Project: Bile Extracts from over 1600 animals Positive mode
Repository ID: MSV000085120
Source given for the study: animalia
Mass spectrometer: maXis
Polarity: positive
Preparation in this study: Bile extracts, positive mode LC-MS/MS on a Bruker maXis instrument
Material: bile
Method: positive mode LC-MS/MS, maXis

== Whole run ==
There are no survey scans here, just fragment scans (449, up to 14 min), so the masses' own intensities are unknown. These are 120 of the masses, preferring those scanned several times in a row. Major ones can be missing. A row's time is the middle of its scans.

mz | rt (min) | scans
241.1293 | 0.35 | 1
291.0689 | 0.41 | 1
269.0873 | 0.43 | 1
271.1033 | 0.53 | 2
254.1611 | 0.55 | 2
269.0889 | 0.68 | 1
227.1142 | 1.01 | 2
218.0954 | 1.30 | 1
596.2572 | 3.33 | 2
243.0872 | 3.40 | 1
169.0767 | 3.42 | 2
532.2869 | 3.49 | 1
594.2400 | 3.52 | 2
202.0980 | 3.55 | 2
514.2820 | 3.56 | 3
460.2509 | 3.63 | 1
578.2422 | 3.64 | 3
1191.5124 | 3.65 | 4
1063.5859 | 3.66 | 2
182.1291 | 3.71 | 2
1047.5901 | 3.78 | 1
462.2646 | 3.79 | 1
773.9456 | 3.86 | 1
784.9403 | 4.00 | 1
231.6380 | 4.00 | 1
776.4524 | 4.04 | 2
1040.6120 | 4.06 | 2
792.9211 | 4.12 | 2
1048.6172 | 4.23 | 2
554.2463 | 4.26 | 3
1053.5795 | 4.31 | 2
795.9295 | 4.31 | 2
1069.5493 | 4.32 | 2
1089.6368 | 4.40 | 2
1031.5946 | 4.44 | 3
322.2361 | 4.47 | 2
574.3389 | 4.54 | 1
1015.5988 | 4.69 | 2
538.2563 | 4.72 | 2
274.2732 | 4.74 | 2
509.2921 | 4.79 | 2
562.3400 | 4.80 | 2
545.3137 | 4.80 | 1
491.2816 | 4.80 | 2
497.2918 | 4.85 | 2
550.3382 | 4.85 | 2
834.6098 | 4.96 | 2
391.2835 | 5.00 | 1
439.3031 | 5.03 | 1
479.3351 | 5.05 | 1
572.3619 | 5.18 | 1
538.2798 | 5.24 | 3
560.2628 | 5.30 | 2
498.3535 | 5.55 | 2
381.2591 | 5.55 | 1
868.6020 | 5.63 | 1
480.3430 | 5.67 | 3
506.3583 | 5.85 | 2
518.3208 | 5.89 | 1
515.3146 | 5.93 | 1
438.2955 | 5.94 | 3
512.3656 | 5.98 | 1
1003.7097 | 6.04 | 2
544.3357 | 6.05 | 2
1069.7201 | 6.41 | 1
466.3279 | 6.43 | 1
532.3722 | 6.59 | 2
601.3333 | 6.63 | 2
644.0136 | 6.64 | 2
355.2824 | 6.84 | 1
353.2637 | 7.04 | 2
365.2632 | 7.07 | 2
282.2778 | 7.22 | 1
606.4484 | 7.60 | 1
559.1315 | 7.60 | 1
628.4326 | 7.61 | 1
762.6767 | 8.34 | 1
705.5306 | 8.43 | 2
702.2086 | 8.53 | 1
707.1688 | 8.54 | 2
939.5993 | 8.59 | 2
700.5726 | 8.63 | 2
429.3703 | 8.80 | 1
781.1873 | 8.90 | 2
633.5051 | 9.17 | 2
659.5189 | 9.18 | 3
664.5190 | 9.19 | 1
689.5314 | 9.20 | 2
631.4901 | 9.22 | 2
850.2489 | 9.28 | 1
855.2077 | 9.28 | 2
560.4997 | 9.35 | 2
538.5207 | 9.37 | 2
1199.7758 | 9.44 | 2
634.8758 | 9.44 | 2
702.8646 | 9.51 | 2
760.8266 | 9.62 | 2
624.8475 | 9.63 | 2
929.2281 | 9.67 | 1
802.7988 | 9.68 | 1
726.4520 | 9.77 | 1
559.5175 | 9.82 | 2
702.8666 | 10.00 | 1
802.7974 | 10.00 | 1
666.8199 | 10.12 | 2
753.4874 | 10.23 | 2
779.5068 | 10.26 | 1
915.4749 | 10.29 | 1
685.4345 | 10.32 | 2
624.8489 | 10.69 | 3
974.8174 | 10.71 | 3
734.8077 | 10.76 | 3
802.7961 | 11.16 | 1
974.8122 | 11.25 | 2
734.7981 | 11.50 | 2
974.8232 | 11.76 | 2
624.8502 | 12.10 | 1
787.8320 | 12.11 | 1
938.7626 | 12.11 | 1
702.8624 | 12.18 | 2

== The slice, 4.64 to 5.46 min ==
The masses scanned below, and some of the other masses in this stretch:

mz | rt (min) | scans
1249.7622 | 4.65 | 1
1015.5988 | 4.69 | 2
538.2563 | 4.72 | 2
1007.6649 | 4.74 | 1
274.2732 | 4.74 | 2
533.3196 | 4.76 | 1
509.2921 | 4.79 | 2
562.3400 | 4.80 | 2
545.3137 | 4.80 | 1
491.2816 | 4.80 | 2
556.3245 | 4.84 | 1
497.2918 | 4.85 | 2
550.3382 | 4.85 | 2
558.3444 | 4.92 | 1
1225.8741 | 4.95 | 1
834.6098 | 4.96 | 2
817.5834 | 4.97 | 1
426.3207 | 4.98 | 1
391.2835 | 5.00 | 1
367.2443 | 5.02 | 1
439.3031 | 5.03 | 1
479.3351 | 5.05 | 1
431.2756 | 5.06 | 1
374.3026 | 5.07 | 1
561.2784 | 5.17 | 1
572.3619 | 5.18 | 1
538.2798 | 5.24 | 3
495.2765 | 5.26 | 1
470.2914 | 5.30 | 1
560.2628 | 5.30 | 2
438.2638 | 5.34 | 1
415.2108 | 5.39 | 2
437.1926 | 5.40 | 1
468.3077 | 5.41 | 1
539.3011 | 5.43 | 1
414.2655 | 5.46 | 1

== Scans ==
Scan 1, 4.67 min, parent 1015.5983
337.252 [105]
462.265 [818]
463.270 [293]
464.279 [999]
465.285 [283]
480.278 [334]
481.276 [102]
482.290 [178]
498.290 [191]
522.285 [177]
Best ion formula, uncertain: C54H88NaO16+. This ion alone may not settle the call. Estimated probability 0.63.

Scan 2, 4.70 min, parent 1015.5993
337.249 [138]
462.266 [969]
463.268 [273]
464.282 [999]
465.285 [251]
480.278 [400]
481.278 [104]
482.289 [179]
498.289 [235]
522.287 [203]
C54H88NaO16+; most likely C27H44O8 as [2M+Na]+. No structure assigned. This ion alone may not settle the call. Estimated probability 0.78.
Fragment ions:
337.249 C22H34NaO+

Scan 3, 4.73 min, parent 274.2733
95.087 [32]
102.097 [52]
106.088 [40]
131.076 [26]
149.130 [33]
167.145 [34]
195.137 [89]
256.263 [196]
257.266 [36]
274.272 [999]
Best ion formula, uncertain: C16H36NO2+.

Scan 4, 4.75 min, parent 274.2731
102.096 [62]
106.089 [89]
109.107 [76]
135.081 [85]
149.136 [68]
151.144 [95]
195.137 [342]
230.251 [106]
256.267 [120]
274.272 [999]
Best ion formula, uncertain: C16H36NO2+. This scan alone may not settle the call.

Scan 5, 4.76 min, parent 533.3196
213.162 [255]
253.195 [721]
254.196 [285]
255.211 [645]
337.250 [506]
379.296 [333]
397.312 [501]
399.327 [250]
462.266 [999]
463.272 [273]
[M+NH4]+ of C26H45NO7S; a weak lead is Taurocholic acid, CC(CCC(=O)NCCS(=O)(=O)O)C1CCC2C3C(O)CC4CC(O)CCC4(C)C3CC(O)C12C or something close to it. Estimated probability 0.59.
Fragment ions:
253.195 C19H25+
397.312 C24H45O2S+
399.327 C24H47O2S+
462.266 C26H40NO4S+

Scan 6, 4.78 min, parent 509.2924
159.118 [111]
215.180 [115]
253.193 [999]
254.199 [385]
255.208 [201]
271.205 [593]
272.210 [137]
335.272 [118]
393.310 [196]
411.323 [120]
Composition C28H45O6S+; not identified further. Estimated probability 0.94. Class: Steroids and steroid derivatives. This scan alone may not settle the call.
Fragment ions:
159.118 C12H15+
215.180 C16H23+
253.193 C19H25+
255.208 C19H27+
271.205 C19H27O+
335.272 C25H35+
411.323 C28H43O2+ loss of H2O4S

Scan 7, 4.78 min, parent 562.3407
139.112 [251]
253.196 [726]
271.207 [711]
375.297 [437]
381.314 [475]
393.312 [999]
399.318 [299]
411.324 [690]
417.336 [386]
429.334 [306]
Best ion formula, uncertain: C28H52NO8S+. This ion alone may not settle the call. Estimated probability 0.74.
Fragment ions:
139.112 C9H15O+
253.196 C19H25+
381.314 C27H41O+

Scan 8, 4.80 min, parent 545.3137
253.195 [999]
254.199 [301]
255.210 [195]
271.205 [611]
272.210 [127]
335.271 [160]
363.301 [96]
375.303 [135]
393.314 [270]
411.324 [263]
C28H49O8S+; most likely C28H48O8S as [M+H]+. No structure assigned. Estimated probability 0.76. Class: Steroids and steroid derivatives. This scan alone may not settle the call.
Fragment ions:
253.195 C19H25+
255.210 C19H27+
271.205 C19H27O+
335.271 C25H35+
363.301 C27H39+

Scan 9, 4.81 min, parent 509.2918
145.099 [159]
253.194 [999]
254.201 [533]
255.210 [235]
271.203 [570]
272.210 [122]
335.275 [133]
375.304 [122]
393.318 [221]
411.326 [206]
Comes out with scan 8, and together they fit one molecule, C28H48O8S, as [M+H]+ there and [M+H-2H2O]+ here. The ion is then C28H45O6S+.
Fragment ions:
253.194 C19H25+
255.210 C19H27+
271.203 C19H27O+
375.304 C25H43S+
393.318 C25H45OS+
411.326 C28H43O2+ loss of H2O4S

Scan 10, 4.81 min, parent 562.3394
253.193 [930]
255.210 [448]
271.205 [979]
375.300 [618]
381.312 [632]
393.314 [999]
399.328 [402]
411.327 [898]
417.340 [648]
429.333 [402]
Appears at about the same time as scan 8, and the two masses fit one molecule, C28H48O8S, as [M+H]+ there and [M+NH4]+ here. Without that clue: Candidate ion formulas, none certain: C31H48NO8+, score 0.10.

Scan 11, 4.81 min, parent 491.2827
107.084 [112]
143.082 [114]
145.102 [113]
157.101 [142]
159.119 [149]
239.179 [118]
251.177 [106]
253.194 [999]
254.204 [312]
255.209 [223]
C24H43O10+; most likely C24H42O10 as [M+H]+. No structure assigned. Estimated probability 0.83. Class: Fatty Acyls. This scan alone may not settle the call.
Structure candidates for C24H42O10 [M+H]+, most likely first:
8% 12-Hydroxy-13-O-glucuronoside-octadec-9Z-enoate, CCCCCC(O)C(CC=CCCCCCCCC(=O)O)OC1OC(C(=O)O)C(O)C(O)C1O
8% 12-O-Glucuronoside-13-hydroxyoctadec-9Z-enoate, CCCCCC(OC1OC(C(=O)O)C(O)C(O)C1O)C(O)CC=CCCCCCCCC(=O)O
7% 9-Hydroxy-10-O-glucuronoside-12Z-octadecenoate, CCCCCC=CCC(OC1OC(C(=O)O)C(O)C(O)C1O)C(O)CCCCCCCC(=O)O
3% 10-Hydroxy-octadec-12Z-enoate-9-glucuronide, CCCCCC=CCC(O)C(CCCCCCCC(=O)O)OC1OC(C(=O)O)C(O)C(O)C1O
74% not listed
Fragment ions:
107.084 C8H11+
145.102 C11H13+
157.101 C12H13+
159.119 C12H15+
239.179 C18H23+
251.177 C19H23+
253.194 C19H25+
255.209 C19H27+

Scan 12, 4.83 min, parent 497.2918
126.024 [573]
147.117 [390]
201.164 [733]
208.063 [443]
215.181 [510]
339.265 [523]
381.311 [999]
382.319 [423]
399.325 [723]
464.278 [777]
Composition C27H45O6S+; not identified further. Estimated probability 0.95. Class: Steroids and steroid derivatives.
Fragment ions:
147.117 C11H15+
201.164 C15H21+
339.265 C24H35O+
399.325 C27H43O2+ loss of H2O4S

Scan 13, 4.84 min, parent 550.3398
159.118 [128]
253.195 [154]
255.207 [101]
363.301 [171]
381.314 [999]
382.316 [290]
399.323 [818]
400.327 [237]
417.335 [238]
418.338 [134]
C27H52NO8S+; most likely C27H48O8S as [M+NH4]+. No structure assigned.

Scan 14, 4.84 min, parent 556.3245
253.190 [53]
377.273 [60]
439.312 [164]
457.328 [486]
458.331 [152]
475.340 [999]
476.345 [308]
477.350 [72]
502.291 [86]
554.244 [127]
[M+H-H2O]+ of C29H51NO8S; a weak lead is CC(CCC(O)C(C)C(=O)NCCS(=O)(=O)O)C1CCC2C3C(O)CC4CC(O)CCC4(C)C3CC(O)C12C or something close to it. Estimated probability 0.59. Class: Steroids and steroid derivatives. This scan alone may not settle the call.
Fragment ions:
457.328 C29H45O4+
475.340 C29H47O5+ loss of H3NO2S

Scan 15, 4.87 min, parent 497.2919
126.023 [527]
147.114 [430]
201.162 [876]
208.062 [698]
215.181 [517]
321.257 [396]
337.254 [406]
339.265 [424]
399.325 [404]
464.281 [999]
C27H45O6S+; most likely C27H48O8S as [M+H-2H2O]+. No structure assigned. Estimated probability 0.77. Class: Steroids and steroid derivatives. This scan alone may not settle the call.
Structure candidates for C27H48O8S [M+H-2H2O]+, most likely first:
4% CC(COS(=O)(=O)O)C(O)CCC(C)C1CCC2C3C(O)CC4CC(O)CCC4(C)C3CC(O)C12C
4% CC(CO)C(CCC(C)C1CCC2C3C(O)CC4CC(O)CCC4(C)C3CC(O)C12C)OS(=O)(=O)O (in silico)
3% 5b-Cyprinol sulfate, CC(CCCC(CO)COS(=O)(=O)O)C1CCC2C3C(O)CC4CC(O)CCC4(C)C3CC(O)C12C
89% not listed
Fragment ions:
201.162 C15H21+
321.257 C24H33+
339.265 C24H35O+
399.325 C27H43O2+ loss of H2O4S

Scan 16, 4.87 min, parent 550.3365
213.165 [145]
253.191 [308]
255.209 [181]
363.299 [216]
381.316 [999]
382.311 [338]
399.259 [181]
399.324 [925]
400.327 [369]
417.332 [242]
Composition C27H52NO8S+; not identified further. Estimated probability 0.99.
Fragment ions:
213.165 C16H21+
255.209 C19H27+
381.316 C24H45OS+

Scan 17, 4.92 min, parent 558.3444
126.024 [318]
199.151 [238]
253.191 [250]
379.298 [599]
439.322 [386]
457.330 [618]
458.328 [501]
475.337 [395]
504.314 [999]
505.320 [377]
[M+H]+ of C29H51NO7S; a weak lead is CC(CCCC(C)C1CCC2C3C(O)CC4CC(O)CCC4(C)C3CC(O)C12C)C(=O)NCCS(=O)(=O)O or something close to it. Estimated probability 0.50. Class: Steroids and steroid derivatives.
Structure candidates for C29H51NO7S [M+H]+, most likely first:
39% CC(CCCC(C)C1CCC2C3C(O)CC4CC(O)CCC4(C)C3CC(O)C12C)C(=O)NCCS(=O)(=O)O
61% not listed
Fragment ions:
199.151 C12H23S+
379.298 C27H39O+
439.322 C26H47O3S+
475.337 C29H47O5+
504.314 C29H46NO4S+ loss of 3 H2O

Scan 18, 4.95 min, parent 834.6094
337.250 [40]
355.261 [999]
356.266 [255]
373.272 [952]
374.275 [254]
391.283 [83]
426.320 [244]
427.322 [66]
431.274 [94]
Composition C48H84NO10+; not identified further. Estimated probability 0.97.
Fragment ions:
337.250 C24H33O+
355.261 C24H35O2+
373.272 C24H37O3+
391.283 C24H39O4+
431.274 C33H35+

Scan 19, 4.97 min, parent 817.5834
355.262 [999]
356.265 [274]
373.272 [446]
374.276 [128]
Composition C48H81O10+; not identified further. Estimated probability 1.00. Class: Steroids and steroid derivatives.
Fragment ions:
355.262 C24H35O2+
373.272 C24H37O3+

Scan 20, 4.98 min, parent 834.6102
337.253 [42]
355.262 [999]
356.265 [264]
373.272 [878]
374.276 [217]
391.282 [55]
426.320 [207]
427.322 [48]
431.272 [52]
Composition C48H84NO10+; not identified further. Estimated probability 0.97. Class: Steroids and steroid derivatives.
Fragment ions:
337.253 C24H33O+
355.262 C24H35O2+
373.272 C24H37O3+
391.282 C24H39O4+
431.272 C33H35+

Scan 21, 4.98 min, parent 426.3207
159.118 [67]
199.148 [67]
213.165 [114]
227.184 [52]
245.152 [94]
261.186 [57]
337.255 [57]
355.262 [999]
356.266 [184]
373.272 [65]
[M+NH4]+ of C24H40O5. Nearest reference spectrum cholic acid, CC(CCC(=O)O)C1CCC2C3C(O)CC4CC(O)CCC4(C)C3CC(O)C12C; the fit is partial, so an isomer is as likely. Belongs to Lipids and lipid-like molecules / Steroids and steroid derivatives.
Fragment ions:
159.118 C12H15+
199.148 C15H19+
213.165 C16H21+
337.255 C24H33O+
355.262 C24H35O2+
373.272 C24H37O3+ loss of 2 H2O + NH3

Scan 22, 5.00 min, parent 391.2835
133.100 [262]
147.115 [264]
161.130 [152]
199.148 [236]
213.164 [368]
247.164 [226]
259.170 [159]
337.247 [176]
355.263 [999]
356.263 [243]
Comes out with scan 21, and the two masses fit one molecule, C24H40O5, as [M+NH4]+ there and [M+H-H2O]+ here. The ion is then C24H39O4+.
Fragment ions:
133.100 C10H13+
147.115 C11H15+
199.148 C15H19+
213.164 C16H21+
259.170 C17H23O2+
355.263 C24H35O2+ loss of 2 H2O

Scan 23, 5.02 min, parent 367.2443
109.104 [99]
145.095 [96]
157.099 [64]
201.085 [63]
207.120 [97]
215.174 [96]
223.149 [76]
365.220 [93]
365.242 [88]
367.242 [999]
Best ion formula, uncertain: C19H36NaO5+. This ion alone may not settle the call.

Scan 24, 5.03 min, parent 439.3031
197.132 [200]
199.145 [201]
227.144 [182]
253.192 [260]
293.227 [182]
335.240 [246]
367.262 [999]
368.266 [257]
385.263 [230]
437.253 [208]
C25H43O6+; most likely C25H42O6 as [M+H]+. No structure assigned. Estimated probability 0.87. Class: Steroids and steroid derivatives. This scan alone may not settle the call.
Structure candidates for C25H42O6 [M+H]+, most likely first:
6% COC(=O)CCC(CO)C1CCC2C3C(O)CC4CC(O)CCC4(C)C3CC(O)C12C (in silico)
5% COC(=O)CCC(C)C1CC(O)C2C3C(O)CC4CC(O)CCC4(C)C3CC(O)C12C
4% COC(=O)C(O)CC(C)C1CC(O)C2C3C(O)CC4CC(O)CCC4(C)C3CCC12C
85% not listed
Fragment ions:
197.132 C15H17+
227.144 C16H19O+
293.227 C22H29+
367.262 C25H35O2+
385.263 C21H37O6+ loss of C4H6

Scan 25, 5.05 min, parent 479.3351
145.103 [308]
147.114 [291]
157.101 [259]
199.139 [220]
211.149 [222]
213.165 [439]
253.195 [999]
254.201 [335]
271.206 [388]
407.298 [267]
Best ion formula, uncertain: C28H47O6+. Estimated probability 0.68. Class: Steroids and steroid derivatives.
Fragment ions:
145.103 C11H13+
157.101 C12H13+
211.149 C16H19+
213.165 C16H21+
253.195 C19H25+
271.206 C19H27O+
407.298 C28H39O2+

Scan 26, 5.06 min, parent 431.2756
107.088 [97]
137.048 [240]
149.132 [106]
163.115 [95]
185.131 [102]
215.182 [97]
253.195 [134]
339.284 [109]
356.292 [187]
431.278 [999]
Elutes with scan 21, and together they fit one molecule, C24H40O5, as [M+NH4]+ there and [M+Na]+ here. So this ion is probably C24H40NaO5+.
Fragment ions:
215.182 C16H23+
431.278 precursor

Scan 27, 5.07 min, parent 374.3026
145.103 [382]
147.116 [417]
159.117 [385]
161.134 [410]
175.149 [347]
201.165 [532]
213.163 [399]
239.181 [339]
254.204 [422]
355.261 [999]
Best ion formula, uncertain: C24H40NO2+. Estimated probability 0.63.
Structure candidates, most likely first:
14% CC(CCC(N)=O)C1CCC2C3C(O)CC4CC(O)CCC4(C)C3CCC12C as [M+H-H2O]+
14% CC(CCC(N)=O)C1CCC2C3CC=C4CC(O)CCC4(C)C3CCC12C as [M+H]+
6% CC(CCC(N)=O)C1CCC2C3CC(O)C4CC(O)CCC4(C)C3CCC12C as [M+H-H2O]+ (in silico)
66% not listed
Fragment ions:
147.116 C11H15+
159.117 C12H15+
161.134 C12H17+
175.149 C13H19+
201.165 C15H21+
213.163 C16H21+

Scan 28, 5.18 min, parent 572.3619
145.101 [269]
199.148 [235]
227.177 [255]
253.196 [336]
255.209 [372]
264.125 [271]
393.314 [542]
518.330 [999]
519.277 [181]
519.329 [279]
C30H54NO7S+; most likely C30H53NO7S as [M+H]+. No structure assigned. Estimated probability 0.83. Class: Steroids and steroid derivatives.
Structure candidates for C30H53NO7S [M+H]+, most likely first:
11% CC(CCC(C)C1CCC2C3C(O)CC4CC(O)CCC4(C)C3CC(O)C12C)C(C)C(=O)NCCS(=O)(=O)O (in silico)
3% CC(C)C(CCC(C)C1CCC2C3C(O)CC4CC(O)CCC4(C)C3CC(O)C12C)C(=O)NCCS(=O)(=O)O (in silico)
86% not listed
Fragment ions:
145.101 C11H13+
199.148 C15H19+
227.177 C17H23+
253.196 C19H25+
255.209 C19H27+
393.314 C28H41O+
518.330 C30H48NO4S+ loss of 3 H2O
519.329 C27H51O7S+ loss of C3H3N

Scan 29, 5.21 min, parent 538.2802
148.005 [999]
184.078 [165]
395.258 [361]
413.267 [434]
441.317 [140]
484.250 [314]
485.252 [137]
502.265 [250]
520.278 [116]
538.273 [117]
Formula C26H45NO7S, ion [M+Na]+. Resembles Taurocholic acid (CC(CCC(=O)NCCS(=O)(=O)O)C1CCC2C3C(O)CC4CC(O)CCC4(C)C3CC(O)C12C) but not peak for peak; possibly an isomer.

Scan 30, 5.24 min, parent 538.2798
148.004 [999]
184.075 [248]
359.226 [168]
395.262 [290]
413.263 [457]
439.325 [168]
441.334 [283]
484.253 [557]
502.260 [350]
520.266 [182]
C26H45NNaO7S+; most likely C26H45NO7S as [M+Na]+. No structure assigned. Estimated probability 0.92. Class: Steroids and steroid derivatives.
Structure candidates for C26H45NO7S [M+Na]+, most likely first:
6% CC(CCC(=O)NCCS(=O)(=O)O)C1CCC2C3CC(O)C4CC(O)CCC4(C)C3CC(O)C12C
4% CC(CCC(=O)NCCS(=O)(=O)O)C1C(O)CC2C3C(O)CC4CC(O)CCC4(C)C3CCC21C
4% CC(CCC(=O)NCCS(=O)(=O)O)C1CCC2C3(O)CCC4CC(O)CCC4(C)C3CC(O)C12C
3% CC(CCC(=O)NCCS(=O)(=O)O)C1CCC2C3C(O)CC4CC(O)CCC4(C)C3C(O)CC12C
83% not listed
Fragment ions:
413.263 C24H38NaO4+
520.266 C26H43NNaO6S+ loss of H2O

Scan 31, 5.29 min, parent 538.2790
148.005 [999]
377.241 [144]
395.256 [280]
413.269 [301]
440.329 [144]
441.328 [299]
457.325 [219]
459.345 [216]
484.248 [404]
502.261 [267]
[M+Na]+ of C26H45NO7S; probably Taurocholic acid, CC(CCC(=O)NCCS(=O)(=O)O)C1CCC2C3C(O)CC4CC(O)CCC4(C)C3CC(O)C12C or a near isomer. Estimated probability 0.89. Class: Steroids and steroid derivatives.
Structure candidates for C26H45NO7S [M+Na]+, most likely first:
20% Taurocholic acid, CC(CCC(=O)NCCS(=O)(=O)O)C1CCC2C3C(O)CC4CC(O)CCC4(C)C3CC(O)C12C
6% CC(CCC(=O)NCCS(=O)(=O)O)C1CCC2C3C(O)CC4CC(O)CCC4(C)C3C(O)CC12C
5% CC(CCC(=O)NCCS(=O)(=O)O)C1CCC2C3CC(O)C4CC(O)CCC4(C)C3CC(O)C12C
5% CC(CCC(=O)NCCS(=O)(=O)O)C1CCC2C3C(O)CC4CC(O)CCC4(C)C3(O)CCC12C
4% CC(CCC(=O)NCCS(=O)(=O)O)C1CCC2C3(O)CCC4CC(O)CCC4(C)C3CC(O)C12C
60% not listed

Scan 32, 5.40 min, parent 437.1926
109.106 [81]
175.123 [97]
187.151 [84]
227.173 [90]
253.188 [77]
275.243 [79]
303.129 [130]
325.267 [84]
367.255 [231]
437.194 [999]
Best ion formula, uncertain: C24H30NaO6+. This scan alone may not settle the call.

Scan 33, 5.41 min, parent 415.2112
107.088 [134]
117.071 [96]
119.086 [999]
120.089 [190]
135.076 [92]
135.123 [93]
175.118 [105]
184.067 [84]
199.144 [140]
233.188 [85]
C24H31O6+; most likely C24H30O6 as [M+H]+. No structure assigned. Estimated probability 0.77.
Fragment ions:
117.071 C9H9+
119.086 C9H11+
233.188 C16H25O+

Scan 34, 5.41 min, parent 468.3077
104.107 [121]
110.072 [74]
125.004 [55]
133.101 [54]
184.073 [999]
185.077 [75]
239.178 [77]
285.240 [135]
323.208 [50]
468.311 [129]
Level 3: LPC 14:0 | C22H46NO7P | [M+H]+.
Fragment ions:
104.107 C5H14NO+
133.101 C10H13+
184.073 C5H15NO4P+
285.240 C17H33O3+
468.311 precursor

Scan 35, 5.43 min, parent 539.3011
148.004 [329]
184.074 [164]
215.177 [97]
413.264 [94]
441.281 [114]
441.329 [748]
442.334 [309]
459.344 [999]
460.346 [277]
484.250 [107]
C27H48NaO7S+; most likely C27H48O7S as [M+Na]+. No structure assigned. Estimated probability 0.89. Class: Steroids and steroid derivatives.
Fragment ions:
441.329 C27H46NaO3+ loss of H2O4S
459.344 C27H48NaO4+ loss of SO3

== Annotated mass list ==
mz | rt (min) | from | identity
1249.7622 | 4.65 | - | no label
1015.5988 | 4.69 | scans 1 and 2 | probably C27H44O8 [2M+Na]+
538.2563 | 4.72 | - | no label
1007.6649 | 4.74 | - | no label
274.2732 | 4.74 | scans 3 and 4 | tentatively C16H36NO2+
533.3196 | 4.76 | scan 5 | tentatively Taurocholic acid or an isomer, C26H45NO7S [M+NH4]+
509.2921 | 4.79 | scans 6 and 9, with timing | probably [M+H-2H2O]+ of the molecule that gives 545.3137 (C28H48O8S)
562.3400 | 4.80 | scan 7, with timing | probably [M+NH4]+ of the molecule that gives 545.3137 (C28H48O8S)
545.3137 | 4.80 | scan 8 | probably C28H48O8S [M+H]+
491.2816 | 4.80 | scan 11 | probably C24H42O10 [M+H]+
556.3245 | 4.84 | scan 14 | tentatively CC(CCC(O)C(C)C(=O)NCCS(=O)(=O)O)C1CCC2C3C(O)CC4CC(O)CCC4(C)C3CC(O)C12C or an isomer, C29H51NO8S [M+H-H2O]+
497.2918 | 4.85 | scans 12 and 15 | probably C27H48O8S [M+H-2H2O]+
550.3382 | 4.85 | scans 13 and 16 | probably C27H48O8S [M+NH4]+
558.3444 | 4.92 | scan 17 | tentatively CC(CCCC(C)C1CCC2C3C(O)CC4CC(O)CCC4(C)C3CC(O)C12C)C(=O)NCCS(=O)(=O)O or an isomer, C29H51NO7S [M+H]+
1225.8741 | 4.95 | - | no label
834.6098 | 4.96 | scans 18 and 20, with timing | probably [2M+NH4]+ of the molecule that gives 426.3207 (tentatively cholic acid or an isomer)
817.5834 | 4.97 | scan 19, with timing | probably [2M+H]+ of the molecule that gives 426.3207 (tentatively cholic acid or an isomer)
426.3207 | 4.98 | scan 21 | tentatively cholic acid or an isomer, C24H40O5 [M+NH4]+
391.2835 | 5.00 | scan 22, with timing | probably [M+H-H2O]+ of the molecule that gives 426.3207 (tentatively cholic acid or an isomer)
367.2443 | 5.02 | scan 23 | tentatively C19H36NaO5+
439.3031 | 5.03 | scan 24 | probably C25H42O6 [M+H]+
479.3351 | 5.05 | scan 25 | tentatively C28H47O6+
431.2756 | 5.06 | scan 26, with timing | probably [M+Na]+ of the molecule that gives 426.3207 (tentatively cholic acid or an isomer)
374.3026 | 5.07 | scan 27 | tentatively C24H40NO2+
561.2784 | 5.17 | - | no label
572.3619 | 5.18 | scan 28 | probably C30H53NO7S [M+H]+
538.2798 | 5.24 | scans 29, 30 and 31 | likely Taurocholic acid or an isomer, C26H45NO7S [M+Na]+
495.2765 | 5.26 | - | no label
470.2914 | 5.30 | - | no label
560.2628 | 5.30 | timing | probably [M+2Na-H]+ of the molecule that gives 538.2798 (likely Taurocholic acid or an isomer)
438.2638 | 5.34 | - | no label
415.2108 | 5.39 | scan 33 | probably C24H30O6 [M+H]+
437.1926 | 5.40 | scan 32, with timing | probably [M+Na]+ of the molecule that gives 415.2108 (C24H30O6)
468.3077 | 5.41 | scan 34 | LPC 14:0, C22H46NO7P [M+H]+
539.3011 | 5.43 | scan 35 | probably C27H48O7S [M+Na]+
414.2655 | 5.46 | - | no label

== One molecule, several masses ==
- At 4.80 min, 3 masses probably come from one molecule, C28H48O8S: 545.3137 [M+H]+, 562.3400 [M+NH4]+ and 509.2921 [M+H-2H2O]+.
- At 4.98 min, 5 masses probably come from one molecule, tentatively cholic acid or an isomer (C24H40O5): 426.3207 [M+NH4]+, 431.2756 [M+Na]+, 391.2835 [M+H-H2O]+, 817.5834 [2M+H]+ and 834.6098 [2M+NH4]+.
- At 5.24 min, 2 masses probably come from one molecule, likely Taurocholic acid or an isomer (C26H45NO7S): 538.2798 [M+Na]+ and 560.2628 [M+2Na-H]+.
- At 5.39 min, 2 masses probably come from one molecule, C24H30O6: 415.2108 [M+H]+ and 437.1926 [M+Na]+.